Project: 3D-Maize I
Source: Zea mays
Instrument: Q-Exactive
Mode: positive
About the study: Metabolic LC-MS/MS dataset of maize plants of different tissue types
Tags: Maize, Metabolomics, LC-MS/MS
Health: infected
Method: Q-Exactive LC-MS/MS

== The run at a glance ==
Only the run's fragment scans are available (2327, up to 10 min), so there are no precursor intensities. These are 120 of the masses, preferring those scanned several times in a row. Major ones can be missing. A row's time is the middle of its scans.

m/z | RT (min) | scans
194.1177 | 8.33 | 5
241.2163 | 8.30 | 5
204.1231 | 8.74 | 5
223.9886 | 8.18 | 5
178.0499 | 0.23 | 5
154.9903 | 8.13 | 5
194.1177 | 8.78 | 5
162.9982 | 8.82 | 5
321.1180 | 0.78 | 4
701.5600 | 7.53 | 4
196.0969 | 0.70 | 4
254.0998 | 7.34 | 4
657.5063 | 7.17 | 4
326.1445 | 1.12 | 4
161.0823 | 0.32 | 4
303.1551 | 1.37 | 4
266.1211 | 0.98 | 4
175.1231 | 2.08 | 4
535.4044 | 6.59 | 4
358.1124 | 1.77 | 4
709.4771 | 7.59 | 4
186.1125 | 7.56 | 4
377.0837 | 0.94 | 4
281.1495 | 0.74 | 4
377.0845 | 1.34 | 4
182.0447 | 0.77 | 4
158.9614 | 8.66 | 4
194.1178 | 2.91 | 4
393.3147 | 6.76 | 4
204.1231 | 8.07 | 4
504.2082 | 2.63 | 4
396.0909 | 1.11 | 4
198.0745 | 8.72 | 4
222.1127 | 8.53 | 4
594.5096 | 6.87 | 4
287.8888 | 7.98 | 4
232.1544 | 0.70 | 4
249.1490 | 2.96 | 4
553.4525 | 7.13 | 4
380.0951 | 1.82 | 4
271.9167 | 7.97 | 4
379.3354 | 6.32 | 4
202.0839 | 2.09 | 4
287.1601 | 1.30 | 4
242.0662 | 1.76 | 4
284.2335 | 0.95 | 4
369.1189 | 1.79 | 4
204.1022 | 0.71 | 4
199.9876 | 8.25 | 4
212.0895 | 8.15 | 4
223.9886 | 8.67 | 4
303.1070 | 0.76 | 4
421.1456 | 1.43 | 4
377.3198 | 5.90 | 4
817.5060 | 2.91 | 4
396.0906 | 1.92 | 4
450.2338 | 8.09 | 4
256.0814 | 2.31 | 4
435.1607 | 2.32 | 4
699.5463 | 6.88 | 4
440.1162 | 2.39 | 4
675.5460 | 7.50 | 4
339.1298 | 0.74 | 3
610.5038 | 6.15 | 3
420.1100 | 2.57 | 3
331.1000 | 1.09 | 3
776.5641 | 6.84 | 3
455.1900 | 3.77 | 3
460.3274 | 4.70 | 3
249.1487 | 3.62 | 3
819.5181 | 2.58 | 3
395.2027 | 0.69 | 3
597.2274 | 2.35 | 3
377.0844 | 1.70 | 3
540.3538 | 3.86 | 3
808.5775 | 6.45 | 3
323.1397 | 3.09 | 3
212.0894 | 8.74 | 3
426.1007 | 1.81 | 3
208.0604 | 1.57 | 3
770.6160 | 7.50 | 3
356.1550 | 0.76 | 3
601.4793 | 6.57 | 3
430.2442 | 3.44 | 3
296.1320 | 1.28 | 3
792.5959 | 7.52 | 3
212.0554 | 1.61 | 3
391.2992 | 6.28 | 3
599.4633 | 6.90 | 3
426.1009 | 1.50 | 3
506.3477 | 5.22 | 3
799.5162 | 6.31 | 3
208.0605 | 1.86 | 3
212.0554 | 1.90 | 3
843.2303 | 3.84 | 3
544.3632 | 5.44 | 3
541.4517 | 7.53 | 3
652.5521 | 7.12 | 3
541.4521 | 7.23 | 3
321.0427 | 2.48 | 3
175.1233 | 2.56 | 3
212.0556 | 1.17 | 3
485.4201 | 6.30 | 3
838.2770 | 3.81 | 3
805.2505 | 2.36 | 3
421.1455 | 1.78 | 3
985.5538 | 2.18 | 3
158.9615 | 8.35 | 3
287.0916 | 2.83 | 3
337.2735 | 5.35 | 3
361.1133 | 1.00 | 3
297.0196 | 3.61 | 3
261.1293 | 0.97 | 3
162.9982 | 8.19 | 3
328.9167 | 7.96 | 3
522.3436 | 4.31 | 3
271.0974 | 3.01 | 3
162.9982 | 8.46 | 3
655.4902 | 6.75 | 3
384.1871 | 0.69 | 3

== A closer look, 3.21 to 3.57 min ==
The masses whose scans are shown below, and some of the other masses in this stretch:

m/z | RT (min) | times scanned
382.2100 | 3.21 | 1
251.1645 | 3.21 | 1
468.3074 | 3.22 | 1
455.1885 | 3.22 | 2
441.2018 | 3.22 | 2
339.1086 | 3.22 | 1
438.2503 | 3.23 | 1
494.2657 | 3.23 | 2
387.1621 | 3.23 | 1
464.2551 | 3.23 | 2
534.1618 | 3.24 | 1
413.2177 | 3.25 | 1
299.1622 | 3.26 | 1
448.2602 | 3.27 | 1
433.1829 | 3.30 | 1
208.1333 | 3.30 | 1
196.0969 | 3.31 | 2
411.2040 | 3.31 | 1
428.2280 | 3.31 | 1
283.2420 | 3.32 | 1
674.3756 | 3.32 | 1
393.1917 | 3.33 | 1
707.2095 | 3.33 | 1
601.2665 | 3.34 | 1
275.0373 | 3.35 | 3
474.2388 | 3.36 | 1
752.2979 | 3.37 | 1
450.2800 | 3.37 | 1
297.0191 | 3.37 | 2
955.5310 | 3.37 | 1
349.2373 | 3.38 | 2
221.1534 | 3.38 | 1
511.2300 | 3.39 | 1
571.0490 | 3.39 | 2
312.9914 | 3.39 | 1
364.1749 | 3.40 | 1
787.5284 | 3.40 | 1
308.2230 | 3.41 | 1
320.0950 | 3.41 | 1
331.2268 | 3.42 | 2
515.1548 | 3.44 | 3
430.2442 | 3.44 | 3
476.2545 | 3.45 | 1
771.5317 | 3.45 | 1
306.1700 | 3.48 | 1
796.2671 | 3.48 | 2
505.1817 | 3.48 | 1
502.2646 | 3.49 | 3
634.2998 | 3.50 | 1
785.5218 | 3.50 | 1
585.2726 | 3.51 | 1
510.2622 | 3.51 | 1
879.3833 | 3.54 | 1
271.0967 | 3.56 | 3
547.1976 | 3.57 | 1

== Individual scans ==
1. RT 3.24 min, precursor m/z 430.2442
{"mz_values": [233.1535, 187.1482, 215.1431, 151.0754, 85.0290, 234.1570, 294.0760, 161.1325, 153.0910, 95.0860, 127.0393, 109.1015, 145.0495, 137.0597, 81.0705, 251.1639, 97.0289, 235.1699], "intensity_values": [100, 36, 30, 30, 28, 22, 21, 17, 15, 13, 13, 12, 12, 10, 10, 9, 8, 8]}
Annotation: C21H36NO8+; most likely C21H32O8 as [M+NH4]+. No structure assigned. Estimated probability 0.95. Class: Prenol lipids.
Peaks:
- 81.0705 C6H9+
- 85.0290 C4H5O2+
- 95.0860 C7H11+
- 97.0289 C5H5O2+
- 109.1015 C8H13+
- 127.0393 C6H7O3+
- 137.0597 C8H9O2+
- 145.0495 C6H9O4+
- 151.0754 C9H11O2+
- 153.0910 C9H13O2+
- 161.1325 C12H17+
- 187.1482 C14H19+
- 215.1431 C15H19O+
- 233.1535 C15H21O2+ (loss of C6H15NO6)
- 235.1699 C15H23O2+ (loss of C6H13NO6)
- 251.1639 C15H23O3+ (loss of C6H13NO5)

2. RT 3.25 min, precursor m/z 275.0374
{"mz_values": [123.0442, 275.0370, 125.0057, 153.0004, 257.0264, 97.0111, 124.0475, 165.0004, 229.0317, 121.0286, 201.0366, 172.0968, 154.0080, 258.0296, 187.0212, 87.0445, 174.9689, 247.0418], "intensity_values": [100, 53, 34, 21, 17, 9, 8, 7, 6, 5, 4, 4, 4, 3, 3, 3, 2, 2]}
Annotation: C14H11O4S+; most likely C14H10O4S as [M+H]+. No structure assigned. Estimated probability 0.86.
Peaks:
- 97.0111 C5H5S+ (loss of C9H6O4)
- 121.0286 C7H5O2+ (loss of C7H6O2S)
- 123.0442 C7H7O2+ (loss of C7H4O2S)
- 125.0057 C6H5OS+ (loss of C8H6O3)
- 153.0004 C7H5O2S+ (loss of C7H6O2)
- 165.0004 C8H5O2S+ (loss of C6H6O2)
- 201.0366 C12H9OS+ (loss of C2H2O3)
- 229.0317 C13H9O2S+ (loss of CH2O2)
- 257.0264 C14H9O3S+ (loss of H2O)
- 275.0370 C14H11O4S+ (precursor)
Chance of each structure for C14H10O4S [M+H]+:
- Ditropolonylsulfide, O=c1c(O)ccccc1Sc1ccccc(O)c1=O (7%)
- 4-(4-formyl-2-hydroxyphenyl)sulfanyl-3-hydroxybenzaldehyde, O=Cc1ccc(Sc2ccc(C=O)cc2O)c(O)c1 (3%)
- other (90%)

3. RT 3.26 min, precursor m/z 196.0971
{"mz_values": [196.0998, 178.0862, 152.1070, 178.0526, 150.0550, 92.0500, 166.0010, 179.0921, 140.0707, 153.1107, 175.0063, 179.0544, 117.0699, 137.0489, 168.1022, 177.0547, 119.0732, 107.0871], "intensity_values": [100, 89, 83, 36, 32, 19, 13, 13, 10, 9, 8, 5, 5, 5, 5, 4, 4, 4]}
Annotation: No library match. No confident formula. Losses from the precursor: H2O to 178.0862, CO2 to 152.1070, C2H6O to 150.0550. By mass alone: 140.0707 C7H10NO2+, 117.0699 C9H9+, 92.0500 C6H6N+.

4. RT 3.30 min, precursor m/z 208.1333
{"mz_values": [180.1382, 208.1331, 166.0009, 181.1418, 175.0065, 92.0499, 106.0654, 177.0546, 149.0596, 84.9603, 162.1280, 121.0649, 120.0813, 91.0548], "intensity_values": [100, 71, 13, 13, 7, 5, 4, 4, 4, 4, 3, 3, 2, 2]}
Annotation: Composition C12H18NO2+; not identified further. Estimated probability 0.98.
Peaks:
- 92.0499 C6H6N+ (loss of C6H12O2)
- 106.0654 C7H8N+ (loss of C5H10O2)
- 180.1382 C11H18NO+ (loss of CO)
- 208.1331 C12H18NO2+ (precursor)

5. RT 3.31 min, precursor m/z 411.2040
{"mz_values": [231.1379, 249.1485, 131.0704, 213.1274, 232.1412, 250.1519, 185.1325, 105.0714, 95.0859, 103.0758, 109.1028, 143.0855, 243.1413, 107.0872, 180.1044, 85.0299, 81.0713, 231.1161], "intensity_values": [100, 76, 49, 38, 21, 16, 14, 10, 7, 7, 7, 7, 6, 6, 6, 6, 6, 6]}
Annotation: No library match. No confident formula. By mass alone: 143.0855 C11H11+, 131.0704 C6H11O3+, 103.0758 C5H11O2+, 95.0859 C7H11+.

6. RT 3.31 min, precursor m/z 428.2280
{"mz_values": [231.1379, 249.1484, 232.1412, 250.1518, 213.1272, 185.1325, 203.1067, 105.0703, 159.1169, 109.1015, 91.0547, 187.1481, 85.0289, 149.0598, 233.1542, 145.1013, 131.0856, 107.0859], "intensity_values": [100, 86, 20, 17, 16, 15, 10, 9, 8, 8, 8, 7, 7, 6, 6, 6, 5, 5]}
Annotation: C21H34NO8+; most likely C21H30O8 as [M+NH4]+. No structure assigned. Estimated probability 0.94. Class: Prenol lipids.
Peaks:
- 85.0289 C4H5O2+
- 91.0547 C7H7+
- 105.0703 C8H9+
- 107.0859 C8H11+
- 109.1015 C8H13+
- 131.0856 C10H11+
- 145.1013 C11H13+
- 149.0598 C9H9O2+
- 159.1169 C12H15+
- 185.1325 C14H17+
- 187.1481 C14H19+
- 203.1067 C13H15O2+
- 213.1272 C15H17O+
- 231.1379 C15H19O2+ (loss of C6H15NO6)
- 233.1542 C15H21O2+ (loss of C6H13NO6)
- 249.1484 C15H21O3+ (loss of C6H13NO5)

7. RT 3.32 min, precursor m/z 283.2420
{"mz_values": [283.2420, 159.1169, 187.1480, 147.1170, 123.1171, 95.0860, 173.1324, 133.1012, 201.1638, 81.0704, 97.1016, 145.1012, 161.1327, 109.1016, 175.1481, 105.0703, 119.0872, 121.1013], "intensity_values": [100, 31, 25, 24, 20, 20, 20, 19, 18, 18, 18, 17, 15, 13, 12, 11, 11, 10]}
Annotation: Composition C21H31+; not identified further. Estimated probability 0.95.
Peaks:
- 81.0704 C6H9+
- 95.0860 C7H11+ (loss of C14H20)
- 97.1016 C7H13+ (loss of C14H18)
- 105.0703 C8H9+ (loss of C13H22)
- 109.1016 C8H13+ (loss of C13H18)
- 121.1013 C9H13+ (loss of C12H18)
- 123.1171 C9H15+ (loss of C12H16)
- 133.1012 C10H13+ (loss of C11H18)
- 145.1012 C11H13+ (loss of C10H18)
- 147.1170 C11H15+ (loss of C10H16)
- 159.1169 C12H15+ (loss of C9H16)
- 161.1327 C12H17+ (loss of C9H14)
- 173.1324 C13H17+ (loss of C8H14)
- 175.1481 C13H19+ (loss of C8H12)
- 187.1480 C14H19+ (loss of C7H12)
- 201.1638 C15H21+ (loss of C6H10)
- 283.2420 C21H31+ (precursor)
Chance of each structure for C21H34O2 [M+H-2H2O]+:
- C=CC1CCC2C3C(O)CC4CC(O)CCC4(C)C3CCC12C (11%)
- C=CC1CCC2C3CCC4CC(O)CCC4(C)C3CC(O)C12C (9%)
- other (80%)

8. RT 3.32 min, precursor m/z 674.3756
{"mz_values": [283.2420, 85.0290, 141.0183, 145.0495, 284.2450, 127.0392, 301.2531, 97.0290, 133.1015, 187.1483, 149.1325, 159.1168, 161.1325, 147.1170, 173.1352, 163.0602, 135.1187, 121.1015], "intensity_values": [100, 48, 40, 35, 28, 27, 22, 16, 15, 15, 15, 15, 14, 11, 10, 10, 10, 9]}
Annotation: C33H56NO13+; most likely C33H52O13 as [M+NH4]+. No structure assigned. Estimated probability 0.92. Class: Steroids and steroid derivatives.
Peaks:
- 85.0290 C4H5O2+
- 97.0290 C5H5O2+
- 121.1015 C9H13+
- 127.0392 C6H7O3+
- 133.1015 C10H13+
- 141.0183 C6H5O4+
- 145.0495 C6H9O4+
- 147.1170 C11H15+
- 149.1325 C11H17+
- 159.1168 C12H15+
- 161.1325 C12H17+
- 163.0602 C6H11O5+
- 187.1483 C14H19+
- 283.2420 C21H31+
- 301.2531 C21H33O+

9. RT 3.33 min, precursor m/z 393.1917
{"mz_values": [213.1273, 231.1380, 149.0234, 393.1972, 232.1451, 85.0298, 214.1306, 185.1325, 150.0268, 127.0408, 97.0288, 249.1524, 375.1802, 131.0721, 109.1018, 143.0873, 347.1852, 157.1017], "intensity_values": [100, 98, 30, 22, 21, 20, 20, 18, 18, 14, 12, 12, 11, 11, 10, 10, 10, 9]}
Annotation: Composition C21H29O7+; not identified further. Estimated probability 0.95.
Peaks:
- 97.0288 C5H5O2+
- 109.1018 C8H13+
- 149.0234 C8H5O3+
- 157.1017 C12H13+
- 185.1325 C14H17+
- 213.1273 C15H17O+ (loss of C6H12O6)
- 231.1380 C15H19O2+ (loss of C6H10O5)
- 347.1852 C20H27O5+ (loss of CH2O2)
- 375.1802 C21H27O6+ (loss of H2O)

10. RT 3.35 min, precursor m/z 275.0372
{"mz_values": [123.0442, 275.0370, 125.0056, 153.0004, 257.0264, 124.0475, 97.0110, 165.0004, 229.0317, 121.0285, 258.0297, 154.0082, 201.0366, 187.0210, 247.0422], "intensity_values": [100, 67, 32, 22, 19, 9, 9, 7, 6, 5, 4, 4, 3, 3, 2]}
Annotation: Composition C14H11O4S+; not identified further. Estimated probability 0.92.
Peaks:
- 97.0110 C5H5S+ (loss of C9H6O4)
- 121.0285 C7H5O2+ (loss of C7H6O2S)
- 123.0442 C7H7O2+ (loss of C7H4O2S)
- 125.0056 C6H5OS+ (loss of C8H6O3)
- 153.0004 C7H5O2S+ (loss of C7H6O2)
- 165.0004 C8H5O2S+ (loss of C6H6O2)
- 229.0317 C13H9O2S+ (loss of CH2O2)
- 257.0264 C14H9O3S+ (loss of H2O)
- 275.0370 C14H11O4S+ (precursor)

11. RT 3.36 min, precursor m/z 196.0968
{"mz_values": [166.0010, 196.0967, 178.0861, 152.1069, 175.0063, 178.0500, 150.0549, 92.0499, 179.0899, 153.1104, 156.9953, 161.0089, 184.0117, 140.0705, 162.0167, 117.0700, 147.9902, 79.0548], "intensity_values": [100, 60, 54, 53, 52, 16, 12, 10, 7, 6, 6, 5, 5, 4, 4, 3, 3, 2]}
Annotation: Tentative composition C10H14NO3+. This spectrum alone may not be enough to confirm it.

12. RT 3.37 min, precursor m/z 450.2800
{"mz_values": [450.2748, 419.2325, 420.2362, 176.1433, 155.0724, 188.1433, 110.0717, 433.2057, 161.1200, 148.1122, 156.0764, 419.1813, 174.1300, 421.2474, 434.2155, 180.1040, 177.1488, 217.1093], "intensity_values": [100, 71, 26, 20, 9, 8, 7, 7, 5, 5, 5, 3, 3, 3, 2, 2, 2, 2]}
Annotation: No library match. No confident formula. By mass alone: 156.0764 C6H10N3O2+, 148.1122 C10H14N+, 110.0717 C5H8N3+.

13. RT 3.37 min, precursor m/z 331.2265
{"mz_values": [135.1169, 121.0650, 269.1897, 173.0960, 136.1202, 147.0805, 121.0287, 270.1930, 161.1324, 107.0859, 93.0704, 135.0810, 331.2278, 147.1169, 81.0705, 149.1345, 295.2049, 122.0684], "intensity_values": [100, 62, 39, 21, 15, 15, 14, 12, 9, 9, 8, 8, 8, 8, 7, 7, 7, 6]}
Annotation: C21H31O3+; most likely C21H30O3 as [M+H]+. No structure assigned. Estimated probability 0.97. Class: Steroids and steroid derivatives.
Peaks:
- 81.0705 C6H9+
- 93.0704 C7H9+
- 107.0859 C8H11+
- 121.0287 C7H5O2+
- 121.0650 C8H9O+
- 135.0810 C9H11O+ (loss of C12H20O2)
- 135.1169 C10H15+ (loss of C11H16O3)
- 147.0805 C10H11O+ (loss of C11H20O2)
- 147.1169 C11H15+ (loss of C10H16O3)
- 161.1324 C12H17+ (loss of C9H14O3)
- 173.0960 C12H13O+ (loss of C9H18O2)
- 269.1897 C19H25O+ (loss of C2H6O2)
- 331.2278 C21H31O3+ (precursor)
Chance of each structure for C21H30O3 [M+H]+:
- COc1ccc2c(c1)CCC1C2CCC2(C)C1CCC2(O)C(C)O (5%)
- CC(O)C1(O)CCC2C3CCC4=CC(=O)C=CC4(C)C3CCC21C (in silico) (5%)
- CC(O)(O)C1CCC2C3CCC4=CC(=O)C=CC4(C)C3CCC21C (3%)
- other (87%)

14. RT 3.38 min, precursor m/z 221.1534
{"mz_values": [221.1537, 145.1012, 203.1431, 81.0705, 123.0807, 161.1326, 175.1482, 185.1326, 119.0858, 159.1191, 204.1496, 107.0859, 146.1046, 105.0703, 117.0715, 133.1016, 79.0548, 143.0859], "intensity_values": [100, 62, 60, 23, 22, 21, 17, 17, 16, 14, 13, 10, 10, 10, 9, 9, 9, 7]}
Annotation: Composition C14H21O2+; not identified further. Estimated probability 0.99.
Peaks:
- 79.0548 C6H7+ (loss of C8H14O2)
- 81.0705 C6H9+ (loss of C8H12O2)
- 105.0703 C8H9+ (loss of C6H12O2)
- 107.0859 C8H11+ (loss of C6H10O2)
- 119.0858 C9H11+ (loss of C5H10O2)
- 123.0807 C8H11O+ (loss of C6H10O)
- 133.1016 C10H13+ (loss of C4H8O2)
- 143.0859 C11H11+
- 145.1012 C11H13+ (loss of C3H8O2)
- 161.1326 C12H17+ (loss of C2H4O2)
- 175.1482 C13H19+ (loss of CH2O2)
- 185.1326 C14H17+ (loss of 2 H2O)
- 203.1431 C14H19O+ (loss of H2O)
- 221.1537 C14H21O2+ (precursor)

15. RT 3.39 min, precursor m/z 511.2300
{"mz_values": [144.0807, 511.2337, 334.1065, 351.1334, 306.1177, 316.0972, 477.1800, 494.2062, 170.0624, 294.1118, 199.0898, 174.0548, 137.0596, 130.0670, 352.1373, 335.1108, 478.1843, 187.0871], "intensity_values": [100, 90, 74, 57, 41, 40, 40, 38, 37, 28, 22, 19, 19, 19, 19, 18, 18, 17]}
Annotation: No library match. No confident formula. Losses from the precursor: NH3 to 494.2062. By mass alone: 144.0807 C10H10N+.

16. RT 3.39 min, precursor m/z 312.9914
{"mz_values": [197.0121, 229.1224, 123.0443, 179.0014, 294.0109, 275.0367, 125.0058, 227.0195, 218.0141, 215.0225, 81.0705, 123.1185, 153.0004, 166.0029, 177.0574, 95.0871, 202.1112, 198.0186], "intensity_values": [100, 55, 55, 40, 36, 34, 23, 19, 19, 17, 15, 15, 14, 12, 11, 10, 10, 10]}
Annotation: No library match. No confident formula. By mass alone: 81.0705 C6H9+.

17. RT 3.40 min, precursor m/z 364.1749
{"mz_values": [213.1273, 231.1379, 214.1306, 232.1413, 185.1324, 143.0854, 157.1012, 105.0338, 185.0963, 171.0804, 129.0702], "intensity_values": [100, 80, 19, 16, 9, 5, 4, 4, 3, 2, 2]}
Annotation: C19H26NO6+; most likely C19H22O6 as [M+NH4]+. No structure assigned. Estimated probability 0.70.
Peaks:
- 143.0854 C11H11+
- 157.1012 C12H13+
- 185.1324 C14H17+ (loss of C5H9NO6)
- 213.1273 C15H17O+ (loss of C4H9NO5)
- 231.1379 C15H19O2+ (loss of C4H7NO4)

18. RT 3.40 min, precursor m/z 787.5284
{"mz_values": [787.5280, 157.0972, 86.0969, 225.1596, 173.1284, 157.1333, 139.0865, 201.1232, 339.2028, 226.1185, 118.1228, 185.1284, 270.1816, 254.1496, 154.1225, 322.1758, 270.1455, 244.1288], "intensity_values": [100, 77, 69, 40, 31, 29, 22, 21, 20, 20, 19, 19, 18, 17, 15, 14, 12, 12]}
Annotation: C37H71N8O10+; most likely C37H70N8O10 as [M+H]+. No structure assigned. Estimated probability 0.71.
Peaks:
- 86.0969 C5H12N+
- 118.1228 C6H16NO+
- 139.0865 C7H11N2O+
- 154.1225 C9H16NO+
- 157.0972 C7H13N2O2+
- 157.1333 C8H17N2O+
- 173.1284 C8H17N2O2+
- 185.1284 C9H17N2O2+
- 201.1232 C9H17N2O3+
- 225.1596 C12H21N2O2+
- 226.1185 C10H16N3O3+
- 254.1496 C12H20N3O3+
- 270.1455 C12H20N3O4+
- 270.1816 C13H24N3O3+
- 787.5280 C37H71N8O10+ (precursor)

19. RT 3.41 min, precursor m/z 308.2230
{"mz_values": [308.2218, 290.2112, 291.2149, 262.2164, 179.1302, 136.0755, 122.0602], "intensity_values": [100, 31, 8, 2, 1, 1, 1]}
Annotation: C18H30NO3+; most likely C18H29NO3 as [M+H]+. No structure assigned. Estimated probability 0.99.
Peaks:
- 262.2164 C17H28NO+ (loss of CH2O2)
- 290.2112 C18H28NO2+ (loss of H2O)
- 308.2218 C18H30NO3+ (precursor)
Chance of each structure for C18H29NO3 [M+H]+:
- 1-hydroxy-12-(5-hydroxy-6-methylpyridin-2-yl)dodecan-6-one, Cc1nc(CCCCCCC(=O)CCCCCO)ccc1O (6%)
- 12-(4-hydroxyanilino)dodecanoic acid, O=C(O)CCCCCCCCCCCNc1ccc(O)cc1 (4%)
- O=C(O)CC1(CN2CC3(CCCCC3)CC2=O)CCCCC1 (3%)
- other (87%)

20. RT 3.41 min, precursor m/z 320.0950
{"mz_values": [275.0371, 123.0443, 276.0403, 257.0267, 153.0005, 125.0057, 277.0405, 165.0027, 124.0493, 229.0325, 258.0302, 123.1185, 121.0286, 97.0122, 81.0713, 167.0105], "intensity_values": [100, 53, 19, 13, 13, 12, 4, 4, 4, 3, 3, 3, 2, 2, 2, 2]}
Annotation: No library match. Ranked ion formulas (unconfirmed): C16H18NO4S+ 0.71; C10H19NNaO9+ 0.12. Top candidate: [M+H]+ of C16H17NO4S. Assuming C16H18NO4S+: assigned ions: 275.0371 C14H11O4S+, 257.0267 C14H9O3S+, 153.0005 C7H5O2S+, 125.0057 C6H5OS+, 123.0443 C7H7O2+. Losses from the precursor: C2H7N to 275.0371.

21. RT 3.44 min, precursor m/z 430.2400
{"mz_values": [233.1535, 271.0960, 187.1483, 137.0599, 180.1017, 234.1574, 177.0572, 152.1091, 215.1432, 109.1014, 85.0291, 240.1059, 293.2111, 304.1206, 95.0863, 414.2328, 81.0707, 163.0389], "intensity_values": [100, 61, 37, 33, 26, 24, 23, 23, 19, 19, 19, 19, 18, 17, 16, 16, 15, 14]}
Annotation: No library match. No confident formula. By mass alone: 109.1014 C8H13+, 95.0863 C7H11+, 85.0291 C4H5O2+, 81.0707 C6H9+.

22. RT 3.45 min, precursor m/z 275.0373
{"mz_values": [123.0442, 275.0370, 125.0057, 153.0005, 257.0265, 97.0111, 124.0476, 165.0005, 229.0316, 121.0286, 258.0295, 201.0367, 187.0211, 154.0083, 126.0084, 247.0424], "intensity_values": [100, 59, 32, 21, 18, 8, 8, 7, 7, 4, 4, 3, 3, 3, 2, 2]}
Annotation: Composition C14H11O4S+; not identified further. Estimated probability 0.92.
Peaks:
- 97.0111 C5H5S+ (loss of C9H6O4)
- 121.0286 C7H5O2+ (loss of C7H6O2S)
- 123.0442 C7H7O2+ (loss of C7H4O2S)
- 125.0057 C6H5OS+ (loss of C8H6O3)
- 153.0005 C7H5O2S+ (loss of C7H6O2)
- 165.0005 C8H5O2S+ (loss of C6H6O2)
- 229.0316 C13H9O2S+ (loss of CH2O2)
- 257.0265 C14H9O3S+ (loss of H2O)
- 275.0370 C14H11O4S+ (precursor)

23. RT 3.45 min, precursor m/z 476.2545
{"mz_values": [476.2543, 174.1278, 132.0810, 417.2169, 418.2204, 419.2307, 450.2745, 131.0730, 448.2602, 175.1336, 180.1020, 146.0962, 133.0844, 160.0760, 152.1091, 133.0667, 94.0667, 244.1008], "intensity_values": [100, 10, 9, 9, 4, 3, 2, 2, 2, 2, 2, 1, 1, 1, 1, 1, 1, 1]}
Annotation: Tentative composition C28H34N3O4+. Estimated probability 0.77.
Peaks:
- 131.0730 C9H9N+•
- 132.0810 C9H10N+
- 146.0962 C10H12N+
- 160.0760 C10H10NO+
- 174.1278 C12H16N+
- 180.1020 C10H14NO2+
- 417.2169 C26H29N2O3+ (loss of C2H5NO)
- 448.2602 C27H34N3O3+ (loss of CO)
- 476.2543 C28H34N3O4+ (precursor)

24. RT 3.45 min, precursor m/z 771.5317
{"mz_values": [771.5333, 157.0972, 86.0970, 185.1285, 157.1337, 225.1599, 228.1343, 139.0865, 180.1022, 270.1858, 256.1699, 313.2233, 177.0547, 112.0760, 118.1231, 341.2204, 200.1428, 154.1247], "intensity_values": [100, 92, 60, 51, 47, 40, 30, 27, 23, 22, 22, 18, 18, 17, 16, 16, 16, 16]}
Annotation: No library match. No confident formula. By mass alone: 157.1337 C8H17N2O+, 118.1231 C6H16NO+, 112.0760 C6H10NO+, 86.0970 C5H12N+.

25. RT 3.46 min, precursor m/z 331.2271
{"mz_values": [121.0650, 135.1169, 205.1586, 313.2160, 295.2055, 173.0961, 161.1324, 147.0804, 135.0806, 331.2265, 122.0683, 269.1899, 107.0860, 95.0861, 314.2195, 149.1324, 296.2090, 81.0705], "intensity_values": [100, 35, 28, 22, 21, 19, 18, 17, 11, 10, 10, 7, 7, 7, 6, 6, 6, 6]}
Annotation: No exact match. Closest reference: Boldenone, CC12C=CC(=O)C=C1CCC1C2CCC2(C)C(O)CCC12 ([M+H]+ 287.2006), shifted by +44.0262 (+C2H4O). Likely C21H30O3, observed as [M+H]+. The scaffold is a hypothesis.
Peaks:
- 81.0705 C6H9+
- 95.0861 C7H11+
- 107.0860 C8H11+
- 121.0650 C8H9O+
- 135.0806 C9H11O+ (loss of C12H20O2)
- 135.1169 C10H15+ (loss of C11H16O3)
- 147.0804 C10H11O+ (loss of C11H20O2)
- 149.1324 C11H17+ (loss of C10H14O3)
- 161.1324 C12H17+ (loss of C9H14O3)
- 173.0961 C12H13O+ (loss of C9H18O2)
- 205.1586 C14H21O+ (loss of C7H10O2)
- 269.1899 C19H25O+ (loss of C2H6O2)
- 295.2055 C21H27O+ (loss of 2 H2O)
- 313.2160 C21H29O2+ (loss of H2O)
- 331.2265 C21H31O3+ (precursor)

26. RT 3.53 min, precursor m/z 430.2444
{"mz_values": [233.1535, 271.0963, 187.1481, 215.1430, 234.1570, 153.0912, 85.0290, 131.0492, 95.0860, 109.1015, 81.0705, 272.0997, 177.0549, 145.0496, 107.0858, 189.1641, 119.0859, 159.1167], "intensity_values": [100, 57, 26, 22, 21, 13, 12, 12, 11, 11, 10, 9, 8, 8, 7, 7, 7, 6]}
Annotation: C21H36NO8+; most likely C21H32O8 as [M+NH4]+. No structure assigned. Estimated probability 0.93. Class: Prenol lipids.
Peaks:
- 81.0705 C6H9+
- 85.0290 C4H5O2+
- 95.0860 C7H11+
- 107.0858 C8H11+
- 109.1015 C8H13+
- 119.0859 C9H11+
- 131.0492 C9H7O+
- 145.0496 C6H9O4+
- 153.0912 C9H13O2+
- 159.1167 C12H15+
- 177.0549 C10H9O3+
- 187.1481 C14H19+
- 189.1641 C14H21+
- 215.1430 C15H19O+
- 233.1535 C15H21O2+ (loss of C6H15NO6)

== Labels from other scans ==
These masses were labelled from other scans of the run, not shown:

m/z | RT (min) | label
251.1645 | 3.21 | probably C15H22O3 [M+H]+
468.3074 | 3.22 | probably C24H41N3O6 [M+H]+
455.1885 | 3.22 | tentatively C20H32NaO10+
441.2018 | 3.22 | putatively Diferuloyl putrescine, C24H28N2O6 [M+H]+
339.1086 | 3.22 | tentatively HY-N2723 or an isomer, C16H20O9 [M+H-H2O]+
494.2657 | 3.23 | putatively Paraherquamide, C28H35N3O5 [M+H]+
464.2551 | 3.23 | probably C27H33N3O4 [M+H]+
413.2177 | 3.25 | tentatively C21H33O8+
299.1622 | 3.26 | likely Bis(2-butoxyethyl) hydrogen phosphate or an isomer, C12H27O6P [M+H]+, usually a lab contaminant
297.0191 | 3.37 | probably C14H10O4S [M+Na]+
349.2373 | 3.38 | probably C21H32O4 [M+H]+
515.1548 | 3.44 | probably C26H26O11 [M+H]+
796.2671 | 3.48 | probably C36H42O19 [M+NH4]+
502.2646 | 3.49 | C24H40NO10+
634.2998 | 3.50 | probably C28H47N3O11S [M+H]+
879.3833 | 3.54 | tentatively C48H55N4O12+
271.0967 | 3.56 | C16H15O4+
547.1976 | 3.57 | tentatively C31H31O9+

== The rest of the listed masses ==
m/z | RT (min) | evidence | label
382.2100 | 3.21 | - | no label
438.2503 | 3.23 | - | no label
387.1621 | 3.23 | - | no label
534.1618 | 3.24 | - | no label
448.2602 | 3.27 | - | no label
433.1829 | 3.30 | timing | probably [M+Na]+ of the molecule that gives 428.2280 (C21H30O8)
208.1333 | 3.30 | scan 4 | C12H18NO2+
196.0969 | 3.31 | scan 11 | tentatively C10H14NO3+
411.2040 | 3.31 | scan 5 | no label
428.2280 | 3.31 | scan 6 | probably C21H30O8 [M+NH4]+
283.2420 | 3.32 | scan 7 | C21H31+
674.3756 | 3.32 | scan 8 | probably C33H52O13 [M+NH4]+
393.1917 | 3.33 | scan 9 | C21H29O7+
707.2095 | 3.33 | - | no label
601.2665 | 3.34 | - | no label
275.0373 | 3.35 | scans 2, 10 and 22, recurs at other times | probably C14H10O4S [M+H]+ (perhaps background, or a peak's tail)
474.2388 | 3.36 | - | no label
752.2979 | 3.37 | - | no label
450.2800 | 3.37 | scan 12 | no label
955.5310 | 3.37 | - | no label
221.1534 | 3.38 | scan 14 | C14H21O2+
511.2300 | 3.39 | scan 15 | no label
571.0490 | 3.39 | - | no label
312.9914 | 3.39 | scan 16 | no label
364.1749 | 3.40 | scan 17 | probably C19H22O6 [M+NH4]+
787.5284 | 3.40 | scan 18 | probably C37H70N8O10 [M+H]+
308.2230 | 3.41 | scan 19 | probably C18H29NO3 [M+H]+
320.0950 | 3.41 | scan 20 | no label
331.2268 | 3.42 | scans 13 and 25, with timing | probably [M+H-H2O]+ of the molecule that gives 349.2373 (C21H32O4)
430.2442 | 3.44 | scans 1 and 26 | probably C21H32O8 [M+NH4]+
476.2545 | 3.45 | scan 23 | tentatively C28H34N3O4+
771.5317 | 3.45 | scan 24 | no label
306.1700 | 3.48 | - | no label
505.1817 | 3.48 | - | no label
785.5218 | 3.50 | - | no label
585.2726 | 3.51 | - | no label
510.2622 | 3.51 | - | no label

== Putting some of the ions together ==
- At 3.31 min, 2 masses probably come from one molecule, C21H30O8: 428.2280 [M+NH4]+ and 433.1829 [M+Na]+.
- At 3.38 min, 2 masses probably come from one molecule, C21H32O4: 349.2373 [M+H]+ and 331.2268 [M+H-H2O]+.